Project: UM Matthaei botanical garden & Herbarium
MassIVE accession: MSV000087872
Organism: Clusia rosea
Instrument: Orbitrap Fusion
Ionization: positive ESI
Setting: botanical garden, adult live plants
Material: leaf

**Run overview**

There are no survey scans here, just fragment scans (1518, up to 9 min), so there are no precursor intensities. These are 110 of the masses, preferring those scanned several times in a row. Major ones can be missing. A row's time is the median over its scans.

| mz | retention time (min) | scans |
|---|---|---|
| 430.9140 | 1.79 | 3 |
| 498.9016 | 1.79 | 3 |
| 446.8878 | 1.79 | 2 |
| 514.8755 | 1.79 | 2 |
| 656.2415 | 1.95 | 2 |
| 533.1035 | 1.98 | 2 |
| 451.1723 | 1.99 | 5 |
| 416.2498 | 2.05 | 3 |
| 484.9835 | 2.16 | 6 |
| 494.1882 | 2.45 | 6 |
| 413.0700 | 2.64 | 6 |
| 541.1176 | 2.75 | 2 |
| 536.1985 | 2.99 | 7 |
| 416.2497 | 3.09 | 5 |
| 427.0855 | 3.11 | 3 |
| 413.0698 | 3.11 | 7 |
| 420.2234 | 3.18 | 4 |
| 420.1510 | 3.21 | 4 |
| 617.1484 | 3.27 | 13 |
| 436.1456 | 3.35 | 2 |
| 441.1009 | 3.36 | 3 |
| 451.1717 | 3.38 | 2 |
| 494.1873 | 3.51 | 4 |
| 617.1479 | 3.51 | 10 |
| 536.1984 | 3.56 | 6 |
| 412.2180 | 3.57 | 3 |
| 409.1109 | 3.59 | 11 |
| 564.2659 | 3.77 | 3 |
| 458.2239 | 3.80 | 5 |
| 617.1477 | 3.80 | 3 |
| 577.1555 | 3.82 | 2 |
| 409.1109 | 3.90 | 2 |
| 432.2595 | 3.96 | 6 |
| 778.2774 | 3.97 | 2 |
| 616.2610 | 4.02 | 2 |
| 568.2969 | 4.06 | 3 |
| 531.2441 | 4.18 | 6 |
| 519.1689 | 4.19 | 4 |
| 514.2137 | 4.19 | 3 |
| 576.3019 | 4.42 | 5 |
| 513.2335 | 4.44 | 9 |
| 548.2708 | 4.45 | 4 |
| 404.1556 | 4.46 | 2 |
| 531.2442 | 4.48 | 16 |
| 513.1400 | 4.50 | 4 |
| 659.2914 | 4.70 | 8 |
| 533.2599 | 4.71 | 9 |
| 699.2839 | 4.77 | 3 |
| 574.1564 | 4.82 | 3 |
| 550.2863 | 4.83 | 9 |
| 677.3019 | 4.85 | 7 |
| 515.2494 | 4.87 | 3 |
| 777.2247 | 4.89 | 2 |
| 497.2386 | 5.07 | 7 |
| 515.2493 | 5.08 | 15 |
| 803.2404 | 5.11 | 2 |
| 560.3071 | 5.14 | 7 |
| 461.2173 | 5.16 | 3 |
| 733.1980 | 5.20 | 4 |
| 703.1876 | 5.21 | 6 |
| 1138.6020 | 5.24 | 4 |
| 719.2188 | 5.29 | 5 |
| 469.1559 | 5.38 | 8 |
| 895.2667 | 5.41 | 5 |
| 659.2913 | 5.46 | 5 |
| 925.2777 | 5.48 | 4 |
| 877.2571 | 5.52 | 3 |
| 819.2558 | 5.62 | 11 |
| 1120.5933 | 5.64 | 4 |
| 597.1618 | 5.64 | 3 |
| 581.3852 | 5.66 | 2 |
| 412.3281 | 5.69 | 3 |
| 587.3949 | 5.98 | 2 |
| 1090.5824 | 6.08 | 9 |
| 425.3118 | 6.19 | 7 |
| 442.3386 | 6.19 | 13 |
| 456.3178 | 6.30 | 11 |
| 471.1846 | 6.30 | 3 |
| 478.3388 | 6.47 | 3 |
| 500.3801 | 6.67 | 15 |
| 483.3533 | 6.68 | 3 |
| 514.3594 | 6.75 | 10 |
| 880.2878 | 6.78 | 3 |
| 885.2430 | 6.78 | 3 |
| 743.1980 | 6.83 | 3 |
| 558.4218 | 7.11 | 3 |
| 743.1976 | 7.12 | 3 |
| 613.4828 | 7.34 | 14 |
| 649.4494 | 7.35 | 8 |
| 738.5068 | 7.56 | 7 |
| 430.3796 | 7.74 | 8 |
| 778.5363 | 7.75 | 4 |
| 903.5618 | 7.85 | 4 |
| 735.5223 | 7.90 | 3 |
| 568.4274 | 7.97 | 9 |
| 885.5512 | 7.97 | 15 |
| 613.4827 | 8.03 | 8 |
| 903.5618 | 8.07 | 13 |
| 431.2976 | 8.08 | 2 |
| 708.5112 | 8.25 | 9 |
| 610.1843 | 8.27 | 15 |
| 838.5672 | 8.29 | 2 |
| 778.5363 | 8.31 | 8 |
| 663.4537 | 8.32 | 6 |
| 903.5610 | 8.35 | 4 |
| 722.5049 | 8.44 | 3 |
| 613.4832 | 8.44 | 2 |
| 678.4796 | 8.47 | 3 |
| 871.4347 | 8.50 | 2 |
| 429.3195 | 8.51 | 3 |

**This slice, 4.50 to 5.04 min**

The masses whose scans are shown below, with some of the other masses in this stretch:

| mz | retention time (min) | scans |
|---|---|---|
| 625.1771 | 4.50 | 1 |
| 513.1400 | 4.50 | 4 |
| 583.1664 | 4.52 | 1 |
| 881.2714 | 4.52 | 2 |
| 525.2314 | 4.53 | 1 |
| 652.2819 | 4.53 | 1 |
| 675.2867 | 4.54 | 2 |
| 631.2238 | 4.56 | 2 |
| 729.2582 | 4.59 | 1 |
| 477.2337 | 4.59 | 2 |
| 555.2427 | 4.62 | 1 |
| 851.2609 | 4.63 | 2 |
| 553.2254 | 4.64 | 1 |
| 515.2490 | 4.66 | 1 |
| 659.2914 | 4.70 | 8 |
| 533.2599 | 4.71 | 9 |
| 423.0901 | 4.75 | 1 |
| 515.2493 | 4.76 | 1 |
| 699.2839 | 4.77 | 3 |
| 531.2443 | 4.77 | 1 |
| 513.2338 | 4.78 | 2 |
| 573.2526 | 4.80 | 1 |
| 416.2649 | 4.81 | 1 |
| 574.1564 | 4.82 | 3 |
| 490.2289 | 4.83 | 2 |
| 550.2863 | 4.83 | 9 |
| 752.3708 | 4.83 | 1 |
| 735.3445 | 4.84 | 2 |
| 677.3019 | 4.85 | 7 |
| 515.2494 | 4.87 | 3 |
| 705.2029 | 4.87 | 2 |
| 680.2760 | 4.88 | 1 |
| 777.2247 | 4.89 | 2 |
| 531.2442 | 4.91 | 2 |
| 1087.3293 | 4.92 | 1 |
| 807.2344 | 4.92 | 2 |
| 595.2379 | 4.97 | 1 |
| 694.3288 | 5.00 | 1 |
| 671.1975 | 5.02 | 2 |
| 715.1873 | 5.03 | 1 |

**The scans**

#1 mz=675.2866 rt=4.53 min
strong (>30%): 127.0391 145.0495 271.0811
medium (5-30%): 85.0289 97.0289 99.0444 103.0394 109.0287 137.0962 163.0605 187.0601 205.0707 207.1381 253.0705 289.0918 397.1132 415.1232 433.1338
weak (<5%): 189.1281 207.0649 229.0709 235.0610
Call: Likely formula C31H46O16 ([M+H]+, ion C31H47O16+). Confidence 0.84.
Peak assignments:
  85.0289 = C4H5O2+
  97.0289 = C5H5O2+
  99.0444 = C5H7O2+
  103.0394 = C4H7O3+
  109.0287 = C6H5O2+
  137.0962 = C9H13O+
  145.0495 = C6H9O4+
  163.0605 = C6H11O5+
  187.0601 = C8H11O5+
  205.0707 = C8H13O6+
  207.0649 = C11H11O4+
  207.1381 = C13H19O2+
  229.0709 = C10H13O6+
  253.0705 = C12H13O6+
  271.0811 = C12H15O7+
  289.0918 = C12H17O8+
  397.1132 = C18H21O10+
  415.1232 = C18H23O11+
  433.1338 = C18H25O12+

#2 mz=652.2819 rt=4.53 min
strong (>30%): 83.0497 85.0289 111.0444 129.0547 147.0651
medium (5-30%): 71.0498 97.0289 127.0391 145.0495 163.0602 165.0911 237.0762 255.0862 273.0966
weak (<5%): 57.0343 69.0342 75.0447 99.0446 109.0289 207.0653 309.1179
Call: Likely formula C28H42O16 ([M+NH4]+, ion C28H46NO16+). Confidence 0.99.
Peak assignments:
  71.0498 = C4H7O+
  75.0447 = C3H7O2+
  83.0497 = C5H7O+
  85.0289 = C4H5O2+
  97.0289 = C5H5O2+
  111.0444 = C6H7O2+
  129.0547 = C6H9O3+
  145.0495 = C6H9O4+
  147.0651 = C6H11O4+
  163.0602 = C6H11O5+
  165.0911 = C10H13O2+
  207.0653 = C11H11O4+
  237.0762 = C12H13O5+
  255.0862 = C12H15O6+
  273.0966 = C12H17O7+
  309.1179 = C12H21O9+

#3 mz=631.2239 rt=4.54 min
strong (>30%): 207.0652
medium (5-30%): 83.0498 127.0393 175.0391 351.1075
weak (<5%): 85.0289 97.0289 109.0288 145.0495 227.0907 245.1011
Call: Likely formula C28H38O16 ([M+H]+, ion C28H39O16+). Confidence 0.94.
Peak assignments:
  83.0498 = C5H7O+
  85.0289 = C4H5O2+
  175.0391 = C10H7O3+
  207.0652 = C11H11O4+
  227.0907 = C11H15O5+
  245.1011 = C11H17O6+
  351.1075 = C17H19O8+

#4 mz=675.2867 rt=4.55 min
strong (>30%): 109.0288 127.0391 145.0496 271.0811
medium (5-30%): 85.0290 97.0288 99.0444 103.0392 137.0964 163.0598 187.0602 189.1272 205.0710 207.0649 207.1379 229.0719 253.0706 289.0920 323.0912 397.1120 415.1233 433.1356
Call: Likely formula C31H46O16 ([M+H]+, ion C31H47O16+). Confidence 0.84.
Peak assignments:
  85.0290 = C4H5O2+
  97.0288 = C5H5O2+
  99.0444 = C5H7O2+
  103.0392 = C4H7O3+
  109.0288 = C6H5O2+
  137.0964 = C9H13O+
  145.0496 = C6H9O4+
  163.0598 = C6H11O5+
  187.0602 = C8H11O5+
  189.1272 = C13H17O+
  205.0710 = C8H13O6+
  207.0649 = C11H11O4+
  207.1379 = C13H19O2+
  253.0706 = C12H13O6+
  271.0811 = C12H15O7+
  289.0920 = C12H17O8+
  323.0912 = C19H15O5+
  397.1120 = C18H21O10+
  415.1233 = C18H23O11+
  433.1356 = C18H25O12+

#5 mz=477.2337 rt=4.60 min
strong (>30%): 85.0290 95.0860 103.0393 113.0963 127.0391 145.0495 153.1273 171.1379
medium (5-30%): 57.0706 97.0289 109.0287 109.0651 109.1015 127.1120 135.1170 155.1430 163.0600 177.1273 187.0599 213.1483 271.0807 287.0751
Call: The ion is C22H37O11+. Confidence 1.00.
Peak assignments:
  57.0706 = C4H9+
  85.0290 = C4H5O2+
  95.0860 = C7H11+
  97.0289 = C5H5O2+
  103.0393 = C4H7O3+
  109.0287 = C6H5O2+
  109.0651 = C7H9O+
  109.1015 = C8H13+
  113.0963 = C7H13O+
  127.1120 = C8H15O+
  135.1170 = C10H15+
  145.0495 = C6H9O4+
  153.1273 = C10H17O+
  155.1430 = C10H19O+
  163.0600 = C6H11O5+
  171.1379 = C10H19O2+
  177.1273 = C12H17O+
  187.0599 = C8H11O5+
  213.1483 = C12H21O3+
  271.0807 = C12H15O7+

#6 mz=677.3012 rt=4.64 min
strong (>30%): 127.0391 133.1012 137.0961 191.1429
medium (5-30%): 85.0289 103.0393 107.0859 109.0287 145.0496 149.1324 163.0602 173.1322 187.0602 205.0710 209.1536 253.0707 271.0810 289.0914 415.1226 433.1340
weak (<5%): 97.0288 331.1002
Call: Likely formula C31H48O16 ([M+H]+, ion C31H49O16+). Confidence 0.95.
Peak assignments:
  85.0289 = C4H5O2+
  97.0288 = C5H5O2+
  103.0393 = C4H7O3+
  107.0859 = C8H11+
  109.0287 = C6H5O2+
  133.1012 = C10H13+
  137.0961 = C9H13O+
  145.0496 = C6H9O4+
  149.1324 = C11H17+
  163.0602 = C6H11O5+
  173.1322 = C13H17+
  187.0602 = C8H11O5+
  191.1429 = C13H19O+
  205.0710 = C8H13O6+
  209.1536 = C13H21O2+
  253.0707 = C12H13O6+
  271.0810 = C12H15O7+
  289.0914 = C12H17O8+
  415.1226 = C18H23O11+
  433.1340 = C18H25O12+
Candidates for C31H48O16 [M+H]+, with the chance of each:
  0.11 CC1=CC(=O)CC(C)(C)C1C=CC(C)OC1OC(COC(=O)CC(C)(O)CC(=O)O)C(O)C(O)C1OC1OC(CO)C(O)C(O)C1O (in silico)
  0.89 none of these

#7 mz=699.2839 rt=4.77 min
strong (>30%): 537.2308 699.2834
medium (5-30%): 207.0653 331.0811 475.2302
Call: Elutes with scan 6, and together they fit one molecule, C31H48O16, as [M+H]+ there and [M+Na]+ here. The ion is then C31H48NaO16+.
Peak assignments:
  207.0653 = C11H11O4+
  331.0811 = C17H15O7+
  475.2302 = C24H36NaO8+
  537.2308 = C25H38NaO11+ (C6H10O5 lost)
  699.2834 = C31H48NaO16+ precursor

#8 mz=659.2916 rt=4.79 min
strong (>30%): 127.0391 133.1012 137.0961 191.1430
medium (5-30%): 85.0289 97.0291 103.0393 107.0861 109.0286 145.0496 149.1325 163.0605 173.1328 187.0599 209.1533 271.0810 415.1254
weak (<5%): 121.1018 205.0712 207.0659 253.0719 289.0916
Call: Likely formula C31H46O15 ([M+H]+, ion C31H47O15+). Confidence 0.86.
Peak assignments:
  85.0289 = C4H5O2+
  97.0291 = C5H5O2+
  103.0393 = C4H7O3+
  107.0861 = C8H11+
  109.0286 = C6H5O2+
  121.1018 = C9H13+
  133.1012 = C10H13+
  137.0961 = C9H13O+
  145.0496 = C6H9O4+
  149.1325 = C11H17+
  163.0605 = C6H11O5+
  173.1328 = C13H17+
  187.0599 = C8H11O5+
  191.1430 = C13H19O+
  205.0712 = C8H13O6+
  207.0659 = C11H11O4+
  209.1533 = C13H21O2+
  271.0810 = C12H15O7+
  289.0916 = C12H17O8+
  415.1254 = C18H23O11+

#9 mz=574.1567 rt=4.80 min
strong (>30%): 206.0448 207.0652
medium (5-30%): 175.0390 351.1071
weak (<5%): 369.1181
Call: Likely formula C27H27NO13 ([M+H]+, ion C27H28NO13+). Confidence 0.98. Class: Organooxygen compounds.
Peak assignments:
  175.0390 = C10H7O3+
  206.0448 = C10H8NO4+
  207.0652 = C11H11O4+
  351.1071 = C17H19O8+

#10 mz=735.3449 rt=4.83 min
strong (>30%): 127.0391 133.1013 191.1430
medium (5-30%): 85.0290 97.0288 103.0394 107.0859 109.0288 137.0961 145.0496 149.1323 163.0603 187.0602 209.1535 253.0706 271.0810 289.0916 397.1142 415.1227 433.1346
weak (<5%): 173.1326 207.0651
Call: Candidate ion formulas, none certain: C34H55O17+ 0.81. The first would be C34H54O17 as [M+H]+. Assuming C34H55O17+: assigned product ions: 433.1346 C18H25O12+, 415.1227 C18H23O11+, 397.1142 C18H21O10+, 289.0916 C12H17O8+, 271.0810 C12H15O7+, 253.0706 C12H13O6+, 209.1535 C13H21O2+, 207.0651 C11H11O4+, 191.1430 C13H19O+, 187.0602 C8H11O5+, 173.1326 C13H17+, 163.0603 C6H11O5+, 149.1323 C11H17+, 145.0496 C6H9O4+, 137.0961 C9H13O+, 133.1013 C10H13+, 109.0288 C6H5O2+, 107.0859 C8H11+, 103.0394 C4H7O3+, 97.0288 C5H5O2+, 85.0290 C4H5O2+. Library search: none.

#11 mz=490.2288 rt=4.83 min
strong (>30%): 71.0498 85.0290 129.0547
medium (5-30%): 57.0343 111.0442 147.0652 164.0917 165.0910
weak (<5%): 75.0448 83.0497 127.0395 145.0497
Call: Tentatively Eugenol rutinoside, C=CCc1ccc(OC2OC(COC3OC(C)C(O)C(O)C3O)C(O)C(O)C2O)c(OC)c1 or a related isomer (C22H32O11, [M+NH4]+). Confidence 0.52.
Peak assignments:
  57.0343 = C3H5O+
  71.0498 = C4H7O+
  85.0290 = C4H5O2+
  111.0442 = C6H7O2+
  129.0547 = C6H9O3+
  145.0497 = C6H9O4+
  147.0652 = C6H11O4+
  164.0917 = C6H14NO4+
  165.0910 = C10H13O2+
Candidates for C22H32O11 [M+NH4]+, with the chance of each:
  0.35 Eugenol rutinoside, C=CCc1ccc(OC2OC(COC3OC(C)C(O)C(O)C3O)C(O)C(O)C2O)c(OC)c1
  0.65 none of these

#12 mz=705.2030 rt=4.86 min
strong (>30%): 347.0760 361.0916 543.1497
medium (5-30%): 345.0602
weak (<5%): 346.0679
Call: Likely formula C33H36O17 ([M+H]+, ion C33H37O17+). Confidence 0.91. Class: Flavonoids.
Peak assignments:
  345.0602 = C17H13O8+
  347.0760 = C17H15O8+
  361.0916 = C18H17O8+
  543.1497 = C27H27O12+ (C6H10O5 lost)

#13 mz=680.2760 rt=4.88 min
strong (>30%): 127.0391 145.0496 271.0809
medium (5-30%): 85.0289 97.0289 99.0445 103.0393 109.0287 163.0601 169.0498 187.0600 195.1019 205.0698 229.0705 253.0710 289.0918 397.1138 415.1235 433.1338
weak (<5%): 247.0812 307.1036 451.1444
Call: Likely formula C29H42O17 ([M+NH4]+, ion C29H46NO17+). Confidence 0.98.
Peak assignments:
  85.0289 = C4H5O2+
  97.0289 = C5H5O2+
  99.0445 = C5H7O2+
  103.0393 = C4H7O3+
  109.0287 = C6H5O2+
  145.0496 = C6H9O4+
  163.0601 = C6H11O5+
  169.0498 = C8H9O4+
  187.0600 = C8H11O5+
  195.1019 = C11H15O3+
  205.0698 = C8H13O6+
  229.0705 = C10H13O6+
  253.0710 = C12H13O6+
  271.0809 = C12H15O7+
  289.0918 = C12H17O8+
  307.1036 = C12H19O9+
  397.1138 = C18H21O10+
  415.1235 = C18H23O11+
  433.1338 = C18H25O12+
  451.1444 = C18H27O13+

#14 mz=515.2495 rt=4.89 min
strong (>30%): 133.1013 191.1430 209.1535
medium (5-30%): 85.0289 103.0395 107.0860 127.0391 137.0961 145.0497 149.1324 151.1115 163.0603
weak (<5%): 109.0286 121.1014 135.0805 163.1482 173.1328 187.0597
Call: The ion is C25H39O11+. Confidence 1.00.
Peak assignments:
  85.0289 = C4H5O2+
  103.0395 = C4H7O3+
  107.0860 = C8H11+
  109.0286 = C6H5O2+
  133.1013 = C10H13+
  137.0961 = C9H13O+
  145.0497 = C6H9O4+
  149.1324 = C11H17+
  151.1115 = C10H15O+
  163.0603 = C6H11O5+
  173.1328 = C13H17+
  191.1430 = C13H19O+
  209.1535 = C13H21O2+

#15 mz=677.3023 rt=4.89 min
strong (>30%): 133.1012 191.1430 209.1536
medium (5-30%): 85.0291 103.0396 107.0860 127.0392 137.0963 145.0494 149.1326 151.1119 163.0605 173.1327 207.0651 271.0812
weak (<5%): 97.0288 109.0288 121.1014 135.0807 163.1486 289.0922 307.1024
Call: The ion is C31H49O16+. Confidence 0.99.
Peak assignments:
  85.0291 = C4H5O2+
  103.0396 = C4H7O3+
  107.0860 = C8H11+
  121.1014 = C9H13+
  133.1012 = C10H13+
  137.0963 = C9H13O+
  145.0494 = C6H9O4+
  149.1326 = C11H17+
  151.1119 = C10H15O+
  163.0605 = C6H11O5+
  173.1327 = C13H17+
  191.1430 = C13H19O+
  207.0651 = C11H11O4+
  209.1536 = C13H21O2+
  271.0812 = C12H15O7+
  307.1024 = C12H19O9+

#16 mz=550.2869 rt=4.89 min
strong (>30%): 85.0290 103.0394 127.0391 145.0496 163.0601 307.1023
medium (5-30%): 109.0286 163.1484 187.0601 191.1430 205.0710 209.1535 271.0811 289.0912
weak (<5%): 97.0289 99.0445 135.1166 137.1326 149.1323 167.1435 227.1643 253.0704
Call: Likely formula C25H40O12 ([M+NH4]+, ion C25H44NO12+). Confidence 0.99.
Peak assignments:
  85.0290 = C4H5O2+
  103.0394 = C4H7O3+
  109.0286 = C6H5O2+
  145.0496 = C6H9O4+
  163.0601 = C6H11O5+
  163.1484 = C12H19+
  187.0601 = C8H11O5+
  191.1430 = C13H19O+
  205.0710 = C8H13O6+
  209.1535 = C13H21O2+
  253.0704 = C12H13O6+
  271.0811 = C12H15O7+
  289.0912 = C12H17O8+
  307.1023 = C12H19O9+

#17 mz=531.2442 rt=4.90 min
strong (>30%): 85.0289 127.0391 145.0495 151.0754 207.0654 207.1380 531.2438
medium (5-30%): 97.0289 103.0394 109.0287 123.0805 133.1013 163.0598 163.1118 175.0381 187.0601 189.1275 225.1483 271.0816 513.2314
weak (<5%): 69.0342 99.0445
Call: Likely formula C25H38O12 ([M+H]+, ion C25H39O12+). Confidence 0.70.
Peak assignments:
  69.0342 = C4H5O+
  85.0289 = C4H5O2+
  97.0289 = C5H5O2+
  99.0445 = C5H7O2+
  103.0394 = C4H7O3+
  109.0287 = C6H5O2+
  123.0805 = C8H11O+
  133.1013 = C10H13+
  145.0495 = C6H9O4+
  151.0754 = C9H11O2+
  163.0598 = C6H11O5+
  163.1118 = C11H15O+
  175.0381 = C10H7O3+
  187.0601 = C8H11O5+
  189.1275 = C13H17O+
  207.0654 = C11H11O4+
  207.1380 = C13H19O2+
  225.1483 = C13H21O3+
  271.0816 = C12H15O7+
  513.2314 = C25H37O11+ (H2O lost)
  531.2438 = C25H39O12+ precursor

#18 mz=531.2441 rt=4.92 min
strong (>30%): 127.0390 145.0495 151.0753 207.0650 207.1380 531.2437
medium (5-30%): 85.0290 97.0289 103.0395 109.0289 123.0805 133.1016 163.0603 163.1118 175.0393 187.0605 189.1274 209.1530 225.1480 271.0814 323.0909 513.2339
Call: Likely formula C25H38O12 ([M+H]+, ion C25H39O12+). Confidence 0.71.
Peak assignments:
  85.0290 = C4H5O2+
  97.0289 = C5H5O2+
  103.0395 = C4H7O3+
  109.0289 = C6H5O2+
  123.0805 = C8H11O+
  133.1016 = C10H13+
  145.0495 = C6H9O4+
  151.0753 = C9H11O2+
  163.0603 = C6H11O5+
  163.1118 = C11H15O+
  175.0393 = C10H7O3+
  187.0605 = C8H11O5+
  189.1274 = C13H17O+
  207.0650 = C11H11O4+
  207.1380 = C13H19O2+
  209.1530 = C13H21O2+
  225.1480 = C13H21O3+
  271.0814 = C12H15O7+
  513.2339 = C25H37O11+ (H2O lost)
  531.2437 = C25H39O12+ precursor

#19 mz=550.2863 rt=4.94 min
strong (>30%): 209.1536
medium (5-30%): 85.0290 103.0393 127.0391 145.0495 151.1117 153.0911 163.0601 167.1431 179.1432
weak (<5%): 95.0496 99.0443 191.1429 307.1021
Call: Likely formula C25H40O12 ([M+NH4]+, ion C25H44NO12+). Confidence 0.99.
Peak assignments:
  85.0290 = C4H5O2+
  99.0443 = C5H7O2+
  103.0393 = C4H7O3+
  145.0495 = C6H9O4+
  151.1117 = C10H15O+
  153.0911 = C9H13O2+
  163.0601 = C6H11O5+
  167.1431 = C11H19O+
  179.1432 = C12H19O+
  191.1429 = C13H19O+
  209.1536 = C13H21O2+
  307.1021 = C12H19O9+

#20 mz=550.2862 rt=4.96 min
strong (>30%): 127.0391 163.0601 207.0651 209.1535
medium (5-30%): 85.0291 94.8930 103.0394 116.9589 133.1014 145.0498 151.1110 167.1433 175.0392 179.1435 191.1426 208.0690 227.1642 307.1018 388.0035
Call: Likely formula C25H40O12 ([M+NH4]+, ion C25H44NO12+). Confidence 0.95.
Peak assignments:
  85.0291 = C4H5O2+
  103.0394 = C4H7O3+
  133.1014 = C10H13+
  145.0498 = C6H9O4+
  151.1110 = C10H15O+
  163.0601 = C6H11O5+
  167.1433 = C11H19O+
  175.0392 = C10H7O3+
  179.1435 = C12H19O+
  191.1426 = C13H19O+
  207.0651 = C11H11O4+
  209.1535 = C13H21O2+
  227.1642 = C13H23O3+
  307.1018 = C12H19O9+

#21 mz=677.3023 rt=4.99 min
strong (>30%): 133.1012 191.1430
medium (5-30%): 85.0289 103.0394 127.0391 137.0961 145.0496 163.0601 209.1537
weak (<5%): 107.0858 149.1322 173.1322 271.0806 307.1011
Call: The ion is C31H49O16+. Confidence 0.99.
Peak assignments:
  85.0289 = C4H5O2+
  103.0394 = C4H7O3+
  107.0858 = C8H11+
  133.1012 = C10H13+
  137.0961 = C9H13O+
  145.0496 = C6H9O4+
  149.1322 = C11H17+
  163.0601 = C6H11O5+
  173.1322 = C13H17+
  191.1430 = C13H19O+
  209.1537 = C13H21O2+
  271.0806 = C12H15O7+

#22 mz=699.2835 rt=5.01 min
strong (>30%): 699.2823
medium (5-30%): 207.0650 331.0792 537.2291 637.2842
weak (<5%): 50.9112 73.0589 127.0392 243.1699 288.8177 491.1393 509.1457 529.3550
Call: This mass peaks at the same time as that of scan 6, and the two masses fit one molecule, C31H48O16, as [M+H]+ there and [M+Na]+ here. The ion is then C31H48NaO16+.
Peak assignments:
  207.0650 = C11H11O4+
  331.0792 = C15H16NaO7+
  537.2291 = C25H38NaO11+ (C6H10O5 lost)
  637.2842 = C30H46NaO13+ (CH2O3 lost)
  699.2823 = C31H48NaO16+ precursor

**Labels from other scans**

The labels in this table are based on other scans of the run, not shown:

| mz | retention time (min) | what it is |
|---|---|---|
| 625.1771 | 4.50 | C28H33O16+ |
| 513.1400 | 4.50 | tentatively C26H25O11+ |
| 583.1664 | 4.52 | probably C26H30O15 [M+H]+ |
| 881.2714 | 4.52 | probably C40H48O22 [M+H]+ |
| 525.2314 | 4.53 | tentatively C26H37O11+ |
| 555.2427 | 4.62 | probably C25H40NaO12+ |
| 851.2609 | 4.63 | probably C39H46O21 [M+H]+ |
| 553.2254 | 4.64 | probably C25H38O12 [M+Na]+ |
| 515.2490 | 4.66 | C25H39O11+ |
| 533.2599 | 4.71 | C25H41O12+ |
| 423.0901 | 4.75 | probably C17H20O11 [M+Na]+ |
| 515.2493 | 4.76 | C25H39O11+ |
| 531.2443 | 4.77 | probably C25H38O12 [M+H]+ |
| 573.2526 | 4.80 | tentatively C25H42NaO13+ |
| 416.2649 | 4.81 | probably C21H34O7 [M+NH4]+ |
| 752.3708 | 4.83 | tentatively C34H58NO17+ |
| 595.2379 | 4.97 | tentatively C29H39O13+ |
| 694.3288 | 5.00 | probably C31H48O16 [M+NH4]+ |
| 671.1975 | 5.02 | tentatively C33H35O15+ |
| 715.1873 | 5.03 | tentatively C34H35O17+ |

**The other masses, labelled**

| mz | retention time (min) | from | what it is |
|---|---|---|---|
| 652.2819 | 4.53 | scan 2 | probably C28H42O16 [M+NH4]+ |
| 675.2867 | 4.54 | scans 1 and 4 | probably C31H46O16 [M+H]+ |
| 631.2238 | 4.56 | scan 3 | probably C28H38O16 [M+H]+ |
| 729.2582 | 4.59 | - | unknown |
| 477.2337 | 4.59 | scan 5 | C22H37O11+ |
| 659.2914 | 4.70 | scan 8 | probably C31H46O15 [M+H]+ |
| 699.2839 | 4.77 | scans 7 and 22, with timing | probably [M+Na]+ of the molecule that gives 677.3019 (C31H48O16) |
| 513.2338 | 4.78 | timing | probably [M+H-H2O]+ of the molecule that gives 531.2443 (C25H38O12) |
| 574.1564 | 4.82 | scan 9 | probably C27H27NO13 [M+H]+ |
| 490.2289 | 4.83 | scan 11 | tentatively Eugenol rutinoside or an isomer, C22H32O11 [M+NH4]+ |
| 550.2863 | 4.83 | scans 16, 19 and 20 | probably C25H40O12 [M+NH4]+ |
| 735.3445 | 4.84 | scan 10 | unknown |
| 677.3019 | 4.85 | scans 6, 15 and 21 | probably C31H48O16 [M+H]+ |
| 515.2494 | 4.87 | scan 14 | C25H39O11+ |
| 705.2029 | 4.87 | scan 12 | probably C33H36O17 [M+H]+ |
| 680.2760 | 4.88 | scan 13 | probably C29H42O17 [M+NH4]+ |
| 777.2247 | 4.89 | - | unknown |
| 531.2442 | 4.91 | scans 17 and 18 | probably C25H38O12 [M+H]+ |
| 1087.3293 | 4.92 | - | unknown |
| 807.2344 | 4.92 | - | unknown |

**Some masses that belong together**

- At 4.77 min, 2 masses probably come from one molecule, C25H38O12: 531.2443 [M+H]+ and 513.2338 [M+H-H2O]+.
- At 4.85 min, 2 masses probably come from one molecule, C31H48O16: 677.3019 [M+H]+ and 699.2839 [M+Na]+.